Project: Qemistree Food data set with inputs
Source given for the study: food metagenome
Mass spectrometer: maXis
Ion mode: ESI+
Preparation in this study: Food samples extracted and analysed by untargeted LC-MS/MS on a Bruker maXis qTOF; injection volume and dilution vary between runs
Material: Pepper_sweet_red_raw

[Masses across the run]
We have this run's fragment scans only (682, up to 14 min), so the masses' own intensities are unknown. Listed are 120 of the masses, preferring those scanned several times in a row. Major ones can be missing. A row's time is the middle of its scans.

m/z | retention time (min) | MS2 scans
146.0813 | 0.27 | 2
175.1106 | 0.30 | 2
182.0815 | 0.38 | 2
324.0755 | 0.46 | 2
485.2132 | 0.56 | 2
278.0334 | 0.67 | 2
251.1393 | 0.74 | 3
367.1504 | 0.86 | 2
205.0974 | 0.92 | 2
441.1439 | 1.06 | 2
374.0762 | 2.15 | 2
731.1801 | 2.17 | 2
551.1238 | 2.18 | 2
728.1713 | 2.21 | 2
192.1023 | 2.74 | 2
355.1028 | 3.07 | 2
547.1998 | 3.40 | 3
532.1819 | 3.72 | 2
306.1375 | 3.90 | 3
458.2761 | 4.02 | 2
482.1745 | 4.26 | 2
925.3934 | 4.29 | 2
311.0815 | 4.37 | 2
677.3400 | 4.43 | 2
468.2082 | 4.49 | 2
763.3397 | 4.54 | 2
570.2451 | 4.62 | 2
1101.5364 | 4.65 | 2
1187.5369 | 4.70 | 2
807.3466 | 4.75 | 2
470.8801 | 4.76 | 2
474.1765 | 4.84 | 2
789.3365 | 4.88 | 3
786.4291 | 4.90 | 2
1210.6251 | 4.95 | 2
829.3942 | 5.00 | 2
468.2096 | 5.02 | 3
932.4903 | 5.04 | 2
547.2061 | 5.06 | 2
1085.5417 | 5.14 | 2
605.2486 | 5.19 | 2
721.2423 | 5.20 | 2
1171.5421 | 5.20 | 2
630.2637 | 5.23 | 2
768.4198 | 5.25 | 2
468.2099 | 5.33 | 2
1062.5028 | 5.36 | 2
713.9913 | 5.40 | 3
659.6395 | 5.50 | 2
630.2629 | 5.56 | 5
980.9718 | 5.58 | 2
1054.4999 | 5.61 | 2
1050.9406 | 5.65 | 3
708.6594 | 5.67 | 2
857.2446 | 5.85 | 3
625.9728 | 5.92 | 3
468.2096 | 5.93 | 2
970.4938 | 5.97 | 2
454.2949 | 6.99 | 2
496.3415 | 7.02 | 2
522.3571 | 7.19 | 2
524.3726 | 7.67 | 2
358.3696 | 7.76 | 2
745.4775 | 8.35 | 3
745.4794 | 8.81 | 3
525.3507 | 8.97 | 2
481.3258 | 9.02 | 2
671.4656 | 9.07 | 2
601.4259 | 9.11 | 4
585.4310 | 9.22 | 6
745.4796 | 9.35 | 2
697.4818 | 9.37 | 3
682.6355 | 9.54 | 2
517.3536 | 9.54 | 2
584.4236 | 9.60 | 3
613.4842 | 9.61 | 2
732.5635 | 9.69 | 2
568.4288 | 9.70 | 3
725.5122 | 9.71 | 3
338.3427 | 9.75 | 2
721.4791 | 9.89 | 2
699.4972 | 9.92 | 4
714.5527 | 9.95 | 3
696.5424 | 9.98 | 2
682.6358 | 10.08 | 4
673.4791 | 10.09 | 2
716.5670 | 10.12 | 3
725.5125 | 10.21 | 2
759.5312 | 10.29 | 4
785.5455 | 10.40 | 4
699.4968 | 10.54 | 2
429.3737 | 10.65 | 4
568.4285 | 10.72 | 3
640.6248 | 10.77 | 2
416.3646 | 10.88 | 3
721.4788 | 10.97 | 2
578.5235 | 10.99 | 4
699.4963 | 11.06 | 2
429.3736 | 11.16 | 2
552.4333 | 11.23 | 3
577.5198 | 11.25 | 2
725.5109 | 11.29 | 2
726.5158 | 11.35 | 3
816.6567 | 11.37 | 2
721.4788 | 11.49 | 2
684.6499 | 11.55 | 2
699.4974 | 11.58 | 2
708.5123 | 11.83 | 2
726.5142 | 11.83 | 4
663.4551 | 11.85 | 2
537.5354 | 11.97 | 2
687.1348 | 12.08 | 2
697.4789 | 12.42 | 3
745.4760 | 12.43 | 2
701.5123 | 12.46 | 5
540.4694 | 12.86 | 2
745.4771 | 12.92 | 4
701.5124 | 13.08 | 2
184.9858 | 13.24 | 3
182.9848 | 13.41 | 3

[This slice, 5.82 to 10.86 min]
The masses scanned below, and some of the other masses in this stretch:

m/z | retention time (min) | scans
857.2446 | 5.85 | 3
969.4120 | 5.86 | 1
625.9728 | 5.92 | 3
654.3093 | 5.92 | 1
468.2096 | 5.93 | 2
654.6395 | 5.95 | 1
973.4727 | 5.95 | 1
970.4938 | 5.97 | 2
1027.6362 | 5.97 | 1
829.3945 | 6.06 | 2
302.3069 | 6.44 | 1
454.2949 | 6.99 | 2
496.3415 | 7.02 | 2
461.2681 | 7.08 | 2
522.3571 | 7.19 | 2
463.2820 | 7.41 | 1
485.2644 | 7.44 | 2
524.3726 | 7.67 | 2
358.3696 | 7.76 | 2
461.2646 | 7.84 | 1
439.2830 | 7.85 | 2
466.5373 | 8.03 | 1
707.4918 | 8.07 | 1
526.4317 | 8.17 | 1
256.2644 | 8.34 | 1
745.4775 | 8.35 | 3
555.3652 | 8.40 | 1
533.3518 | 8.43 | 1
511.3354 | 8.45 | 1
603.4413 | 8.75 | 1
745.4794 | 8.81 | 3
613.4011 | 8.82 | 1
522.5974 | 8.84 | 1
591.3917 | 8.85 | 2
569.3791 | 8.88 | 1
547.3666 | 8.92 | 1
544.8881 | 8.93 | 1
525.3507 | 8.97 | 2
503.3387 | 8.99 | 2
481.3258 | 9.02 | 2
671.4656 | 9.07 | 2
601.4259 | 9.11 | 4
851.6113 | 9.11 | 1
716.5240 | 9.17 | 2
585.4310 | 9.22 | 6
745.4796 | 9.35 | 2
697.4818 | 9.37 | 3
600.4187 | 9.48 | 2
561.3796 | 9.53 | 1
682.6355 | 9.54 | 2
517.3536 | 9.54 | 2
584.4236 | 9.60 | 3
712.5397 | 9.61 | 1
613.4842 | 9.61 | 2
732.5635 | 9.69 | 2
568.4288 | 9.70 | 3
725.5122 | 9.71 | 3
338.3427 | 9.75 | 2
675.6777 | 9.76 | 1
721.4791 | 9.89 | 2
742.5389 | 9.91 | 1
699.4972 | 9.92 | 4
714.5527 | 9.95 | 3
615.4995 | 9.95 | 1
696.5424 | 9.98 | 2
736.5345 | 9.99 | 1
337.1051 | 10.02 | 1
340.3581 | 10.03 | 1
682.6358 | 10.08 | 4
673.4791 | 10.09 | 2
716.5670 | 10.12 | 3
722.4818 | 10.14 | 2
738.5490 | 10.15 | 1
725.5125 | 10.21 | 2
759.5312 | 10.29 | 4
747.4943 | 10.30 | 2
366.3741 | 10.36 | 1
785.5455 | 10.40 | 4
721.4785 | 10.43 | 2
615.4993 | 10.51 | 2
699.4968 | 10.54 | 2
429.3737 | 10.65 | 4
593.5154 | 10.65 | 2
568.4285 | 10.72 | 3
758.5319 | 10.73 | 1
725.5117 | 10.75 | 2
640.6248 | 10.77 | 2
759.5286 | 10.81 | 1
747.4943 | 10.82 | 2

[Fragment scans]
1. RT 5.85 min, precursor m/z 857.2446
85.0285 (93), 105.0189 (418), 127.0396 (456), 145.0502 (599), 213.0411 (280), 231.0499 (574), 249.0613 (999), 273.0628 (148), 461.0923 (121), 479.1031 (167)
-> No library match. No confident formula. Fragments with one fitting formula: 127.0396 C6H7O3+, 105.0189 C3H5O4+, 85.0285 C4H5O2+.

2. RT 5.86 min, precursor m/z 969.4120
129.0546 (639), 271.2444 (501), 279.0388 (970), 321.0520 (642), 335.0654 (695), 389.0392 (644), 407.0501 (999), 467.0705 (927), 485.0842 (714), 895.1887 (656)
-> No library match. No confident formula. Fragments with one fitting formula: 129.0546 C6H9O3+.

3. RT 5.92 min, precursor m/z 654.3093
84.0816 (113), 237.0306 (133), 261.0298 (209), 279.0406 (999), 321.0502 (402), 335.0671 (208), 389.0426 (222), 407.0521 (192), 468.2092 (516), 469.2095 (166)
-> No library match. No confident formula. Fragments with one fitting formula: 84.0816 C5H10N+.

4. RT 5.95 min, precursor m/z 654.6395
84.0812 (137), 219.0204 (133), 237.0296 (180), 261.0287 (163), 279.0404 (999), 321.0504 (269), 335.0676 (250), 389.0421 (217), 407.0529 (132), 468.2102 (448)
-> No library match. No confident formula. Fragments with one fitting formula: 84.0812 C5H10N+.

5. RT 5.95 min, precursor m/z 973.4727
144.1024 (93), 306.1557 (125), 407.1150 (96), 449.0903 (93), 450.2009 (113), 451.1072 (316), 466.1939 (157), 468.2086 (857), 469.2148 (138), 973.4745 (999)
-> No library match. No confident formula. Fragments with one fitting formula: 144.1024 C7H14NO2+.

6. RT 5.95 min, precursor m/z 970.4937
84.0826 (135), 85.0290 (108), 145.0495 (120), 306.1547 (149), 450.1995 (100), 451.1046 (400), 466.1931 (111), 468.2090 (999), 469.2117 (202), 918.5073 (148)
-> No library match. No confident formula. Fragments with one fitting formula: 85.0290 C4H5O2+.

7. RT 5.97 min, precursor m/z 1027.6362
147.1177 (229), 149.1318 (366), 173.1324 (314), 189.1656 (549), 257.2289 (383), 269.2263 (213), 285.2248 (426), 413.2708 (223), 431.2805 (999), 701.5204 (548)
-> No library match. No confident formula. Fragments with one fitting formula: 173.1324 C13H17+, 147.1177 C11H15+.

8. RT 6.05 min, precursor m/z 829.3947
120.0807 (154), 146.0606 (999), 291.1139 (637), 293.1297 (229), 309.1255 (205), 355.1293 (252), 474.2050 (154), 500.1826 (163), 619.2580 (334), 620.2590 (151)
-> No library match. No confident formula. Fragments with one fitting formula: 120.0807 C8H10N+. Often a marker: 120.0807 (phenylalanine immonium); isomers are possible.

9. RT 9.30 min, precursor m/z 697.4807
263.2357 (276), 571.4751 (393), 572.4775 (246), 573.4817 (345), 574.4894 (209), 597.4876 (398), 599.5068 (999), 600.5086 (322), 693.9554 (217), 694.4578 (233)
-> Likely formula C39H69O8P ([M+H]+, ion C39H70O8P+). Estimated probability 0.83.
Assigned peaks: 571.4751 C37H63O4+; 597.4876 C39H65O4+; 599.5068 C39H67O4+

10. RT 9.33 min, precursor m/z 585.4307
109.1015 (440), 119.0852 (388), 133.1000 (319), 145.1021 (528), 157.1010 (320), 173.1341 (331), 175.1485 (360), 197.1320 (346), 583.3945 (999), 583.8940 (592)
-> The ion is C40H57O3+. Estimated probability 0.98.
Assigned peaks: 109.1015 C8H13+; 119.0852 C9H11+; 145.1021 C11H13+; 157.1010 C12H13+; 175.1485 C13H19+; 197.1320 C15H17+

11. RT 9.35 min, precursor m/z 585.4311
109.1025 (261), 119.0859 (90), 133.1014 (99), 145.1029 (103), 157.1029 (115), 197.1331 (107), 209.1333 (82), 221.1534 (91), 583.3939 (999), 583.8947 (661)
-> The ion is C40H57O3+. This scan alone may not settle the call. Much of the strong signal is not assigned to this ion.

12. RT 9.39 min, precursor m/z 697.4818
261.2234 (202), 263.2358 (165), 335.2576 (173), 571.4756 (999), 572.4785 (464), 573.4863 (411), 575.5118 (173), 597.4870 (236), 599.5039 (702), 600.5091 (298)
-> Likely formula C39H69O8P ([M+H]+, ion C39H70O8P+). Estimated probability 0.85.
Assigned peaks: 335.2576 C21H35O3+; 571.4756 C37H63O4+; 573.4863 C37H65O4+; 597.4870 C39H65O4+; 599.5039 C39H67O4+

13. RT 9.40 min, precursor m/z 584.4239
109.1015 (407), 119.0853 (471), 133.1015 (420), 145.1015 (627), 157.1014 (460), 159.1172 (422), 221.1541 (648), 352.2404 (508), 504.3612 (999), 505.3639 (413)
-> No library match. Candidate ion formulas, none certain: C36H59NO3P+ 0.11. Fragments with one fitting formula: 159.1172 C12H15+, 157.1014 C12H13+, 145.1015 C11H13+, 133.1015 C10H13+, 119.0853 C9H11+, 109.1015 C8H13+.

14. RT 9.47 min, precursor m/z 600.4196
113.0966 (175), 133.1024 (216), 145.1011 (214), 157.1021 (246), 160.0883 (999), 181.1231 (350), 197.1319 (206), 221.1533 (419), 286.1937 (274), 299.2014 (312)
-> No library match. No confident formula. Fragments with one fitting formula: 157.1021 C12H13+, 145.1011 C11H13+, 113.0966 C7H13O+.

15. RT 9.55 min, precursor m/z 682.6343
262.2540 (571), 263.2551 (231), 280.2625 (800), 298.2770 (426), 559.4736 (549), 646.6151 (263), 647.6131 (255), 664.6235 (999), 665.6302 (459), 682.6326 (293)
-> Likely formula C42H83NO5 ([M+H]+, ion C42H84NO5+). Estimated probability 0.97. Class: Sphingolipids.
Assigned peaks: 262.2540 C18H32N+; 646.6151 C42H80NO3+; 664.6235 C42H82NO4+; 682.6326 precursor

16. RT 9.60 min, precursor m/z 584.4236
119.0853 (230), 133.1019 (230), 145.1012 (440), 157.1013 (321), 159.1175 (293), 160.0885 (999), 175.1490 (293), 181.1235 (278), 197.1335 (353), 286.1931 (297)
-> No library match. Candidate ion formulas, none certain: C36H59NO3P+ 0.09. Fragments with one fitting formula: 159.1175 C12H15+, 157.1013 C12H13+, 145.1012 C11H13+, 133.1019 C10H13+, 119.0853 C9H11+.

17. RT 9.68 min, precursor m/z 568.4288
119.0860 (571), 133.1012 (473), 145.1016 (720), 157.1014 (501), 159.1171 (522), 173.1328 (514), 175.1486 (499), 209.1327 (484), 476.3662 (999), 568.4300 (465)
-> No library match. Candidate ion formulas, none certain: C36H59NO2P+ 0.14. Fragments with one fitting formula: 173.1328 C13H17+, 159.1171 C12H15+, 157.1014 C12H13+, 145.1016 C11H13+, 133.1012 C10H13+, 119.0860 C9H11+.

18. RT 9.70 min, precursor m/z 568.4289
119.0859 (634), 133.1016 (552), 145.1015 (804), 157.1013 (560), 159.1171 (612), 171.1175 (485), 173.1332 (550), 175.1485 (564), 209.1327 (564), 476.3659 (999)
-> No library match. Candidate ion formulas, none certain: C36H59NO2P+ 0.14. Fragments with one fitting formula: 173.1332 C13H17+, 171.1175 C13H15+, 159.1171 C12H15+, 157.1013 C12H13+, 145.1015 C11H13+, 133.1016 C10H13+, 119.0859 C9H11+.

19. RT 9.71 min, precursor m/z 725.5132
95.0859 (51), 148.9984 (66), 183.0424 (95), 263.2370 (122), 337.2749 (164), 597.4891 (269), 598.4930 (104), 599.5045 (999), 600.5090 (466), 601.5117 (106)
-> Likely formula C41H73O8P ([M+H]+, ion C41H74O8P+). Estimated probability 0.98.
Assigned peaks: 95.0859 C7H11+; 183.0424 C5H12O5P+; 263.2370 C18H31O+; 337.2749 C21H37O3+; 599.5045 C39H67O4+

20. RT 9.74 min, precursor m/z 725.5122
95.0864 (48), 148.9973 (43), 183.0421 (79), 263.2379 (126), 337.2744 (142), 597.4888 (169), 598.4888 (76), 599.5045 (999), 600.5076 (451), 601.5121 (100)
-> Likely formula C41H73O8P ([M+H]+, ion C41H74O8P+). Estimated probability 0.98.
Assigned peaks: 95.0864 C7H11+; 183.0421 C5H12O5P+; 263.2379 C18H31O+; 337.2744 C21H37O3+; 599.5045 C39H67O4+

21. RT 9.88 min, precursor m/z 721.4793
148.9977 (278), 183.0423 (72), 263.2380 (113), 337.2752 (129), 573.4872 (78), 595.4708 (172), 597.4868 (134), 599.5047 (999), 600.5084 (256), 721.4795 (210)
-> Likely formula C39H71O8P ([M+Na]+, ion C39H71NaO8P+). Estimated probability 0.88. Class: Glycerophospholipids.
Assigned peaks: 148.9977 C2H7NaO4P+; 263.2380 C18H31O+; 337.2752 C21H37O3+; 597.4868 C37H66NaO4+; 599.5047 C37H68NaO4+; 721.4795 precursor

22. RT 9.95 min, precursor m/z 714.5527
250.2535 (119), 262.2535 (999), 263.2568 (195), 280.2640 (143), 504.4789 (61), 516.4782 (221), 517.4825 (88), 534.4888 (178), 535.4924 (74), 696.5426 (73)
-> Tentatively the lipid HexCer 34:2;O3 (C40H75NO9, [M+H]+). Estimated probability 0.53.
Assigned peaks: 250.2535 C17H32N+; 262.2535 C18H32N+; 280.2640 C18H34NO+; 504.4789 C33H62NO2+; 516.4782 C34H62NO2+; 534.4888 C34H64NO3+; 696.5426 C40H74NO8+

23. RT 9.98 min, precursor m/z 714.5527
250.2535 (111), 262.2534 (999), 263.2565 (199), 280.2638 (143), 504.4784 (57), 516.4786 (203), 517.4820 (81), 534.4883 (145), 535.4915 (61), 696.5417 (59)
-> Tentatively the lipid HexCer 34:2;O3 (C40H75NO9, [M+H]+). Estimated probability 0.53.
Assigned peaks: 250.2535 C17H32N+; 262.2534 C18H32N+; 280.2638 C18H34NO+; 504.4784 C33H62NO2+; 516.4786 C34H62NO2+; 534.4883 C34H64NO3+; 696.5417 C40H74NO8+

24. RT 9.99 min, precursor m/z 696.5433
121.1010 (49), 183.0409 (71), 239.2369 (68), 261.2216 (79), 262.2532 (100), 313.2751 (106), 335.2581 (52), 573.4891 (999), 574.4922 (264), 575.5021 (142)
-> Appears at about the same time as scan 22, and the two masses fit one molecule, C40H75NO9, as [M+H]+ there and [M+H-H2O]+ here. So this ion is probably C40H74NO8+.
Assigned peaks: 121.1010 C9H13+; 239.2369 C16H31O+; 261.2216 C18H29O+; 262.2532 C18H32N+; 313.2751 C19H37O3+; 335.2581 C21H35O3+; 573.4891 C37H65O4+; 575.5021 C37H67O4+

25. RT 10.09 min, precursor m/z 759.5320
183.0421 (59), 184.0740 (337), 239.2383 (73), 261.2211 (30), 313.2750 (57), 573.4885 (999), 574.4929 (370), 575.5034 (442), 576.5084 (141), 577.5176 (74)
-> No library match. Candidate ion formulas, none certain: C47H71N2O6+ 0.10.

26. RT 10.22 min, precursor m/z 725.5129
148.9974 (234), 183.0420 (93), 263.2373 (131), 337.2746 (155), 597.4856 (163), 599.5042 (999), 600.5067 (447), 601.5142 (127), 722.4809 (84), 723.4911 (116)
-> Likely formula C41H73O8P ([M+H]+, ion C41H74O8P+). Estimated probability 0.98.
Assigned peaks: 183.0420 C5H12O5P+; 263.2373 C18H31O+; 337.2746 C21H37O3+; 599.5042 C39H67O4+

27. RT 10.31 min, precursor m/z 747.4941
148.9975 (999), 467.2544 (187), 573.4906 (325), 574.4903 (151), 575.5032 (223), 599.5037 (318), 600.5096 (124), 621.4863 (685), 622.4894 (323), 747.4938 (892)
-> [M+Na]+ of C41H73O8P; a weak lead is CCCCCC=CCC=CCCCCCCCC(=O)OCC(COP(=O)(O)OCC)OC(=O)CCCCCCCC=CCC=CCCCCC or something close to it. Estimated probability 0.50. Class: Glycerophospholipids.
Assigned peaks: 148.9975 C2H7NaO4P+; 467.2544 C23H41NaO6P+; 573.4906 C37H65O4+; 747.4938 precursor

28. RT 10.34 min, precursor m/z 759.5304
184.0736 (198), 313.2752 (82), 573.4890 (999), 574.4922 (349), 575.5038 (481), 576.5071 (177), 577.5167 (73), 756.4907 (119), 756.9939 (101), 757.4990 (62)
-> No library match. Candidate ion formulas, none certain: C40H76N2O9P+ 0.12.

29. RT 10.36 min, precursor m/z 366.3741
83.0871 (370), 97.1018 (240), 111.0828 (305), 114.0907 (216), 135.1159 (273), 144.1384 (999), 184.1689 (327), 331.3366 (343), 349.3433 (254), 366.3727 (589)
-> Likely the lipid FA 24:1 amide (C24H47NO, [M+H]+). Estimated probability 0.81.
Assigned peaks: 97.1018 C7H13+; 114.0907 C6H12NO+; 144.1384 C8H18NO+; 331.3366 C24H43+; 366.3727 precursor

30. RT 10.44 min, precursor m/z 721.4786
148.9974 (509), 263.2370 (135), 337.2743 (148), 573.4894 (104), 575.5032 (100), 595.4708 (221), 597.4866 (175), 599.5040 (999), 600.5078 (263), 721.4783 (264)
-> Likely formula C39H71O8P ([M+Na]+, ion C39H71NaO8P+). Estimated probability 0.88. Class: Glycerophospholipids.
Assigned peaks: 148.9974 C2H7NaO4P+; 263.2370 C18H31O+; 337.2743 C21H37O3+; 573.4894 C37H65O4+; 597.4866 C37H66NaO4+; 599.5040 C37H68NaO4+; 721.4783 precursor

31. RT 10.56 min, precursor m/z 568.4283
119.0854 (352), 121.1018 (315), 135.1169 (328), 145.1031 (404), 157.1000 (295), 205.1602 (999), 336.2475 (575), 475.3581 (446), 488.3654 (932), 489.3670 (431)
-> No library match. No confident formula. Fragments with one fitting formula: 135.1169 C10H15+, 121.1018 C9H13+, 119.0854 C9H11+.

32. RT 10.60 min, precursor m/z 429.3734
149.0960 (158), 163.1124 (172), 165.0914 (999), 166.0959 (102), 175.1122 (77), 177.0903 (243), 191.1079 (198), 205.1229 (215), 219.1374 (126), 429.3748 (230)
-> Likely formula C29H48O2 ([M+H]+, ion C29H49O2+). Estimated probability 0.73. Class: Prenol lipids.
Assigned peaks: 149.0960 C10H13O+; 163.1124 C11H15O+; 165.0914 C10H13O2+; 175.1122 C12H15O+; 191.1079 C12H15O2+; 205.1229 C13H17O2+; 219.1374 C14H19O2+; 429.3748 precursor

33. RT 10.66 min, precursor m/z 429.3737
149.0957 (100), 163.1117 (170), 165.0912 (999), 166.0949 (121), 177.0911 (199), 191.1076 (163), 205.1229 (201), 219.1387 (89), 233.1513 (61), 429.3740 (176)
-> Likely formula C29H48O2 ([M+H]+, ion C29H49O2+). Estimated probability 0.73. Class: Prenol lipids.
Assigned peaks: 149.0957 C10H13O+; 163.1117 C11H15O+; 165.0912 C10H13O2+; 177.0911 C11H13O2+; 191.1076 C12H15O2+; 205.1229 C13H17O2+; 219.1387 C14H19O2+; 429.3740 precursor

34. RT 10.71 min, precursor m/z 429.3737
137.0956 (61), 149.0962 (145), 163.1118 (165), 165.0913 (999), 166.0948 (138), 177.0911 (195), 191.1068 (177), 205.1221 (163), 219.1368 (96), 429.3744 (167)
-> Likely formula C29H48O2 ([M+H]+, ion C29H49O2+). Estimated probability 0.73. Class: Prenol lipids.
Assigned peaks: 137.0956 C9H13O+; 149.0962 C10H13O+; 163.1118 C11H15O+; 165.0913 C10H13O2+; 177.0911 C11H13O2+; 191.1068 C12H15O2+; 205.1221 C13H17O2+; 429.3744 precursor

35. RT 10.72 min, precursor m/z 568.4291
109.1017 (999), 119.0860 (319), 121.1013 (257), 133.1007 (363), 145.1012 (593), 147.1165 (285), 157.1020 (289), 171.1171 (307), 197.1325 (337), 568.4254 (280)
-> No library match. Candidate ion formulas, none certain: C36H59NO2P+ 0.11. Fragments with one fitting formula: 171.1171 C13H15+, 157.1020 C12H13+, 147.1165 C11H15+, 145.1012 C11H13+, 133.1007 C10H13+, 121.1013 C9H13+, 119.0860 C9H11+, 109.1017 C8H13+.

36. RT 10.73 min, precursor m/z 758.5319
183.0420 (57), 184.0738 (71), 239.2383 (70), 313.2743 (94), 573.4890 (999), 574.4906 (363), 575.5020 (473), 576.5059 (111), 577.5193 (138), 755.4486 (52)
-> Ion formula probably C41H77NO9P+. Estimated probability 0.59.
Assigned peaks: 183.0420 C5H12O5P+; 184.0738 C5H15NO4P+; 239.2383 C16H31O+; 313.2743 C19H37O3+; 573.4890 C37H65O4+; 575.5020 C37H67O4+; 577.5193 C37H69O4+

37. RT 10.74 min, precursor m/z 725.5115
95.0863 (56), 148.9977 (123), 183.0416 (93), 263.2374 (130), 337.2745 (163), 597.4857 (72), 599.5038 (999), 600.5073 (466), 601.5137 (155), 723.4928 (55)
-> Likely formula C41H73O8P ([M+H]+, ion C41H74O8P+). Estimated probability 0.98.
Assigned peaks: 95.0863 C7H11+; 183.0416 C5H12O5P+; 263.2374 C18H31O+; 337.2745 C21H37O3+; 599.5038 C39H67O4+

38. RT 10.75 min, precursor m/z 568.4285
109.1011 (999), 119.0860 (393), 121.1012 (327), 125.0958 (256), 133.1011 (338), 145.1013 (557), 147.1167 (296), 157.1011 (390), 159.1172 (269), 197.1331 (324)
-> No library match. No confident formula. Fragments with one fitting formula: 159.1172 C12H15+, 157.1011 C12H13+, 147.1167 C11H15+, 145.1013 C11H13+, 133.1011 C10H13+, 121.1012 C9H13+, 119.0860 C9H11+, 109.1011 C8H13+.

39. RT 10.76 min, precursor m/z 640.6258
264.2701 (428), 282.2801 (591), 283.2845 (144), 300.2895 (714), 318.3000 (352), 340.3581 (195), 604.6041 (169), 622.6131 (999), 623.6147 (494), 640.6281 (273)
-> Likely the lipid Cer 40:0;O3 (C40H81NO4, [M+H]+). Estimated probability 0.75.
Assigned peaks: 264.2701 C18H34N+; 282.2801 C18H36NO+; 300.2895 C18H38NO2+; 318.3000 C18H40NO3+; 340.3581 C22H46NO+; 604.6041 C40H78NO2+; 622.6131 C40H80NO3+; 640.6281 precursor

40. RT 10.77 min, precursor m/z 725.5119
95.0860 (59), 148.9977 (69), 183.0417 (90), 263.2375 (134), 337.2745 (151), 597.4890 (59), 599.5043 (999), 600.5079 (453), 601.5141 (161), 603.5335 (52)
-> Likely formula C41H73O8P ([M+H]+, ion C41H74O8P+). Estimated probability 0.98.
Assigned peaks: 95.0860 C7H11+; 183.0417 C5H12O5P+; 263.2375 C18H31O+; 337.2745 C21H37O3+; 599.5043 C39H67O4+; 603.5335 C39H71O4+

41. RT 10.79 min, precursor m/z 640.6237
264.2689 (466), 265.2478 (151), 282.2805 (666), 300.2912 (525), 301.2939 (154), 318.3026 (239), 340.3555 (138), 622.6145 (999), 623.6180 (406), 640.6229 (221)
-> Likely the lipid Cer 40:0;O3 (C40H81NO4, [M+H]+). Estimated probability 0.76.
Assigned peaks: 264.2689 C18H34N+; 282.2805 C18H36NO+; 300.2912 C18H38NO2+; 622.6145 C40H80NO3+; 640.6229 precursor

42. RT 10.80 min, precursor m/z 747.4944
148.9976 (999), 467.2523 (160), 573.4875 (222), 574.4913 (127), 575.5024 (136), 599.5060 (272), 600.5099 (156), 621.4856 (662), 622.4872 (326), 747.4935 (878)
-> [M+Na]+ of C41H73O8P; a weak lead is CCCCCC=CCC=CCCCCCCCC(=O)OCC(COP(=O)(O)OCC)OC(=O)CCCCCCCC=CCC=CCCCCC or something close to it. Estimated probability 0.51. Class: Glycerophospholipids.
Assigned peaks: 148.9976 C2H7NaO4P+; 467.2523 C23H41NaO6P+; 599.5060 C39H67O4+; 747.4935 precursor

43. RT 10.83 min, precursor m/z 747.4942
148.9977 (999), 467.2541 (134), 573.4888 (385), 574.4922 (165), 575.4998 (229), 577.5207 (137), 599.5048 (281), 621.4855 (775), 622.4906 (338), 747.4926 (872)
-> [M+Na]+ of C41H73O8P; a weak lead is CCCCCC=CCC=CCCCCCCCC(=O)OCC(COP(=O)(O)OCC)OC(=O)CCCCCCCC=CCC=CCCCCC or something close to it. Estimated probability 0.50. Class: Glycerophospholipids.
Assigned peaks: 148.9977 C2H7NaO4P+; 467.2541 C23H41NaO6P+; 575.4998 C35H68NaO4+; 577.5207 C37H69O4+; 599.5048 C39H67O4+; 747.4926 precursor

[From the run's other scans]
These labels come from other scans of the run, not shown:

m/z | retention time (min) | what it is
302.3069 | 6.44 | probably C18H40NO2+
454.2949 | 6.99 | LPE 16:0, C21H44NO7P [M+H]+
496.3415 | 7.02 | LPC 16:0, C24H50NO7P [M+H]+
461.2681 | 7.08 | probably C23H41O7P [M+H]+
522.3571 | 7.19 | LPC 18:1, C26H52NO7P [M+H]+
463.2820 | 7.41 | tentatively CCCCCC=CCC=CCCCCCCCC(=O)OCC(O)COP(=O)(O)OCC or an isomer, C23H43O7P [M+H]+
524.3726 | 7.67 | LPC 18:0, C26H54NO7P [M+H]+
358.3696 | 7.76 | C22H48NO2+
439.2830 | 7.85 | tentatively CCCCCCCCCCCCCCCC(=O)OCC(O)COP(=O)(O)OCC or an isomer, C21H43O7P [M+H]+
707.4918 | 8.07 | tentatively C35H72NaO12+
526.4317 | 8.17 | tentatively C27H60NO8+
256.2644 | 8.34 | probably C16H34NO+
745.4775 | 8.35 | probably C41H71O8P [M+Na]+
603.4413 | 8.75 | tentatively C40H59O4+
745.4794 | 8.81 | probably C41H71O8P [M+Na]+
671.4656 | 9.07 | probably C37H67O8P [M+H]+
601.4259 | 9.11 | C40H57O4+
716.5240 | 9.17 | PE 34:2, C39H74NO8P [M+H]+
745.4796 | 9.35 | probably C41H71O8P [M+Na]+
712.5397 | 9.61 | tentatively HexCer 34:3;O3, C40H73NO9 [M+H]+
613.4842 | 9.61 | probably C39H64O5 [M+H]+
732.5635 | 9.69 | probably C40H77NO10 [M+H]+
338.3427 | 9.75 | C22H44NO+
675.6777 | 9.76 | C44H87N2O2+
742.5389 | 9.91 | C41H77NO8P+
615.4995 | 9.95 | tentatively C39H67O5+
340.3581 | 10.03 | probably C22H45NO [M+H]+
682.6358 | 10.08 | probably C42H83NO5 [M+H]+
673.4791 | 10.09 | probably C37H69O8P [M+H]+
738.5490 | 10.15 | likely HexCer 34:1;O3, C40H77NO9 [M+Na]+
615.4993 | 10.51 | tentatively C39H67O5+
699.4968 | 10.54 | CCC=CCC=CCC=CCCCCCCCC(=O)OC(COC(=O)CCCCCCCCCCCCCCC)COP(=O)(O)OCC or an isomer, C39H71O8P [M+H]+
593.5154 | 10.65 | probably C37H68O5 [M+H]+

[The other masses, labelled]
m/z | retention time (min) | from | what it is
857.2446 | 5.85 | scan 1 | unknown
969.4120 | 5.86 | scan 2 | unknown
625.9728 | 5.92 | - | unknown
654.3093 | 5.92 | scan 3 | unknown
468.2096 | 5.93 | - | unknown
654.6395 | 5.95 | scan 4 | unknown
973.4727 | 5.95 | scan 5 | unknown
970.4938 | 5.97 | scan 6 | unknown
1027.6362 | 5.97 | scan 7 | unknown
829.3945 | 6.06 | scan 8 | unknown
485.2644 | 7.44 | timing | probably [M+Na]+ of the molecule that gives 463.2820 (tentatively CCCCCC=CCC=CCCCCCCCC(=O)OCC(O)COP(=O)(O)OCC or an isomer)
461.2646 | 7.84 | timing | probably [M+Na]+ of the molecule that gives 439.2830 (tentatively CCCCCCCCCCCCCCCC(=O)OCC(O)COP(=O)(O)OCC or an isomer)
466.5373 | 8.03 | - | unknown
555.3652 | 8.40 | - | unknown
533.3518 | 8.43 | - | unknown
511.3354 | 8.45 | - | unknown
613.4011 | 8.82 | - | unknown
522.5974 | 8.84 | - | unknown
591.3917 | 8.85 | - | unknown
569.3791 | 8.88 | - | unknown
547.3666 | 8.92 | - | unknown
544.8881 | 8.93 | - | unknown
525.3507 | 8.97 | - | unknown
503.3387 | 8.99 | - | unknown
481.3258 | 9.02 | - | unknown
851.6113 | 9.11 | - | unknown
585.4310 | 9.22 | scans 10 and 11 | C40H57O3+
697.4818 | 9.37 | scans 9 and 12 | probably C39H69O8P [M+H]+
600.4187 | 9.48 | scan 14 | unknown
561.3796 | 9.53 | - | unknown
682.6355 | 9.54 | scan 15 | probably C42H83NO5 [M+H]+
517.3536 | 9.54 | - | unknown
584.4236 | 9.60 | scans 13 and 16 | unknown
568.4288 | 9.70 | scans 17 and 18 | unknown
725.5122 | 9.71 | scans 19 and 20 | probably C41H73O8P [M+H]+
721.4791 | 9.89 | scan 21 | probably C39H71O8P [M+Na]+
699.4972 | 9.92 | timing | probably [M+H]+ of the molecule that gives 721.4791 (C39H71O8P)
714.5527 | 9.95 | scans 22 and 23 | tentatively HexCer 34:2;O3, C40H75NO9 [M+H]+
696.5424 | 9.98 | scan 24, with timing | probably [M+H-H2O]+ of the molecule that gives 714.5527 (tentatively HexCer 34:2;O3)
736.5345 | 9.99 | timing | probably [M+Na]+ of the molecule that gives 714.5527 (tentatively HexCer 34:2;O3)
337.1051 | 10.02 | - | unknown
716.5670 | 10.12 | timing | probably [M+H]+ of the molecule that gives 738.5490 (likely HexCer 34:1;O3)
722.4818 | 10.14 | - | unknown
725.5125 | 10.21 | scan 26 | probably C41H73O8P [M+H]+
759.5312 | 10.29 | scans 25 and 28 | unknown
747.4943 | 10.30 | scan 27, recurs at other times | tentatively CCCCCC=CCC=CCCCCCCCC(=O)OCC(COP(=O)(O)OCC)OC(=O)CCCCCCCC=CCC=CCCCCC or an isomer, C41H73O8P [M+Na]+ (perhaps background, or a peak's tail)
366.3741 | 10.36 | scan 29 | likely FA 24:1 amide, C24H47NO [M+H]+
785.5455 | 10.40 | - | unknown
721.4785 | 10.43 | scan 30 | probably C39H71O8P [M+Na]+
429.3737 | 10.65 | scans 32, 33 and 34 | probably C29H48O2 [M+H]+
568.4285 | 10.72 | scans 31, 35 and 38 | unknown
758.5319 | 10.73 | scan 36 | tentatively C41H77NO9P+
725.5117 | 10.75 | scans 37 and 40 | probably C41H73O8P [M+H]+
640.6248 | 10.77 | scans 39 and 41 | likely Cer 40:0;O3, C40H81NO4 [M+H]+
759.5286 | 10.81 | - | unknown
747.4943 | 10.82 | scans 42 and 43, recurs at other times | tentatively CCCCCC=CCC=CCCCCCCCC(=O)OCC(COP(=O)(O)OCC)OC(=O)CCCCCCCC=CCC=CCCCCC or an isomer, C41H73O8P [M+Na]+ (perhaps background, or a peak's tail)

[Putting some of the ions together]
- At 7.41 min, 2 masses probably come from one molecule, tentatively CCCCCC=CCC=CCCCCCCCC(=O)OCC(O)COP(=O)(O)OCC or an isomer (C23H43O7P): 463.2820 [M+H]+ and 485.2644 [M+Na]+.
- At 7.85 min, 2 masses probably come from one molecule, tentatively CCCCCCCCCCCCCCCC(=O)OCC(O)COP(=O)(O)OCC or an isomer (C21H43O7P): 439.2830 [M+H]+ and 461.2646 [M+Na]+.
- At 9.89 min, 2 masses probably come from one molecule, C39H71O8P: 721.4791 [M+Na]+ and 699.4972 [M+H]+.
- At 9.95 min, 3 masses probably come from one molecule, tentatively HexCer 34:2;O3 (C40H75NO9): 714.5527 [M+H]+, 736.5345 [M+Na]+ and 696.5424 [M+H-H2O]+.
- At 10.15 min, 2 masses probably come from one molecule, likely HexCer 34:1;O3 (C40H77NO9): 738.5490 [M+Na]+ and 716.5670 [M+H]+.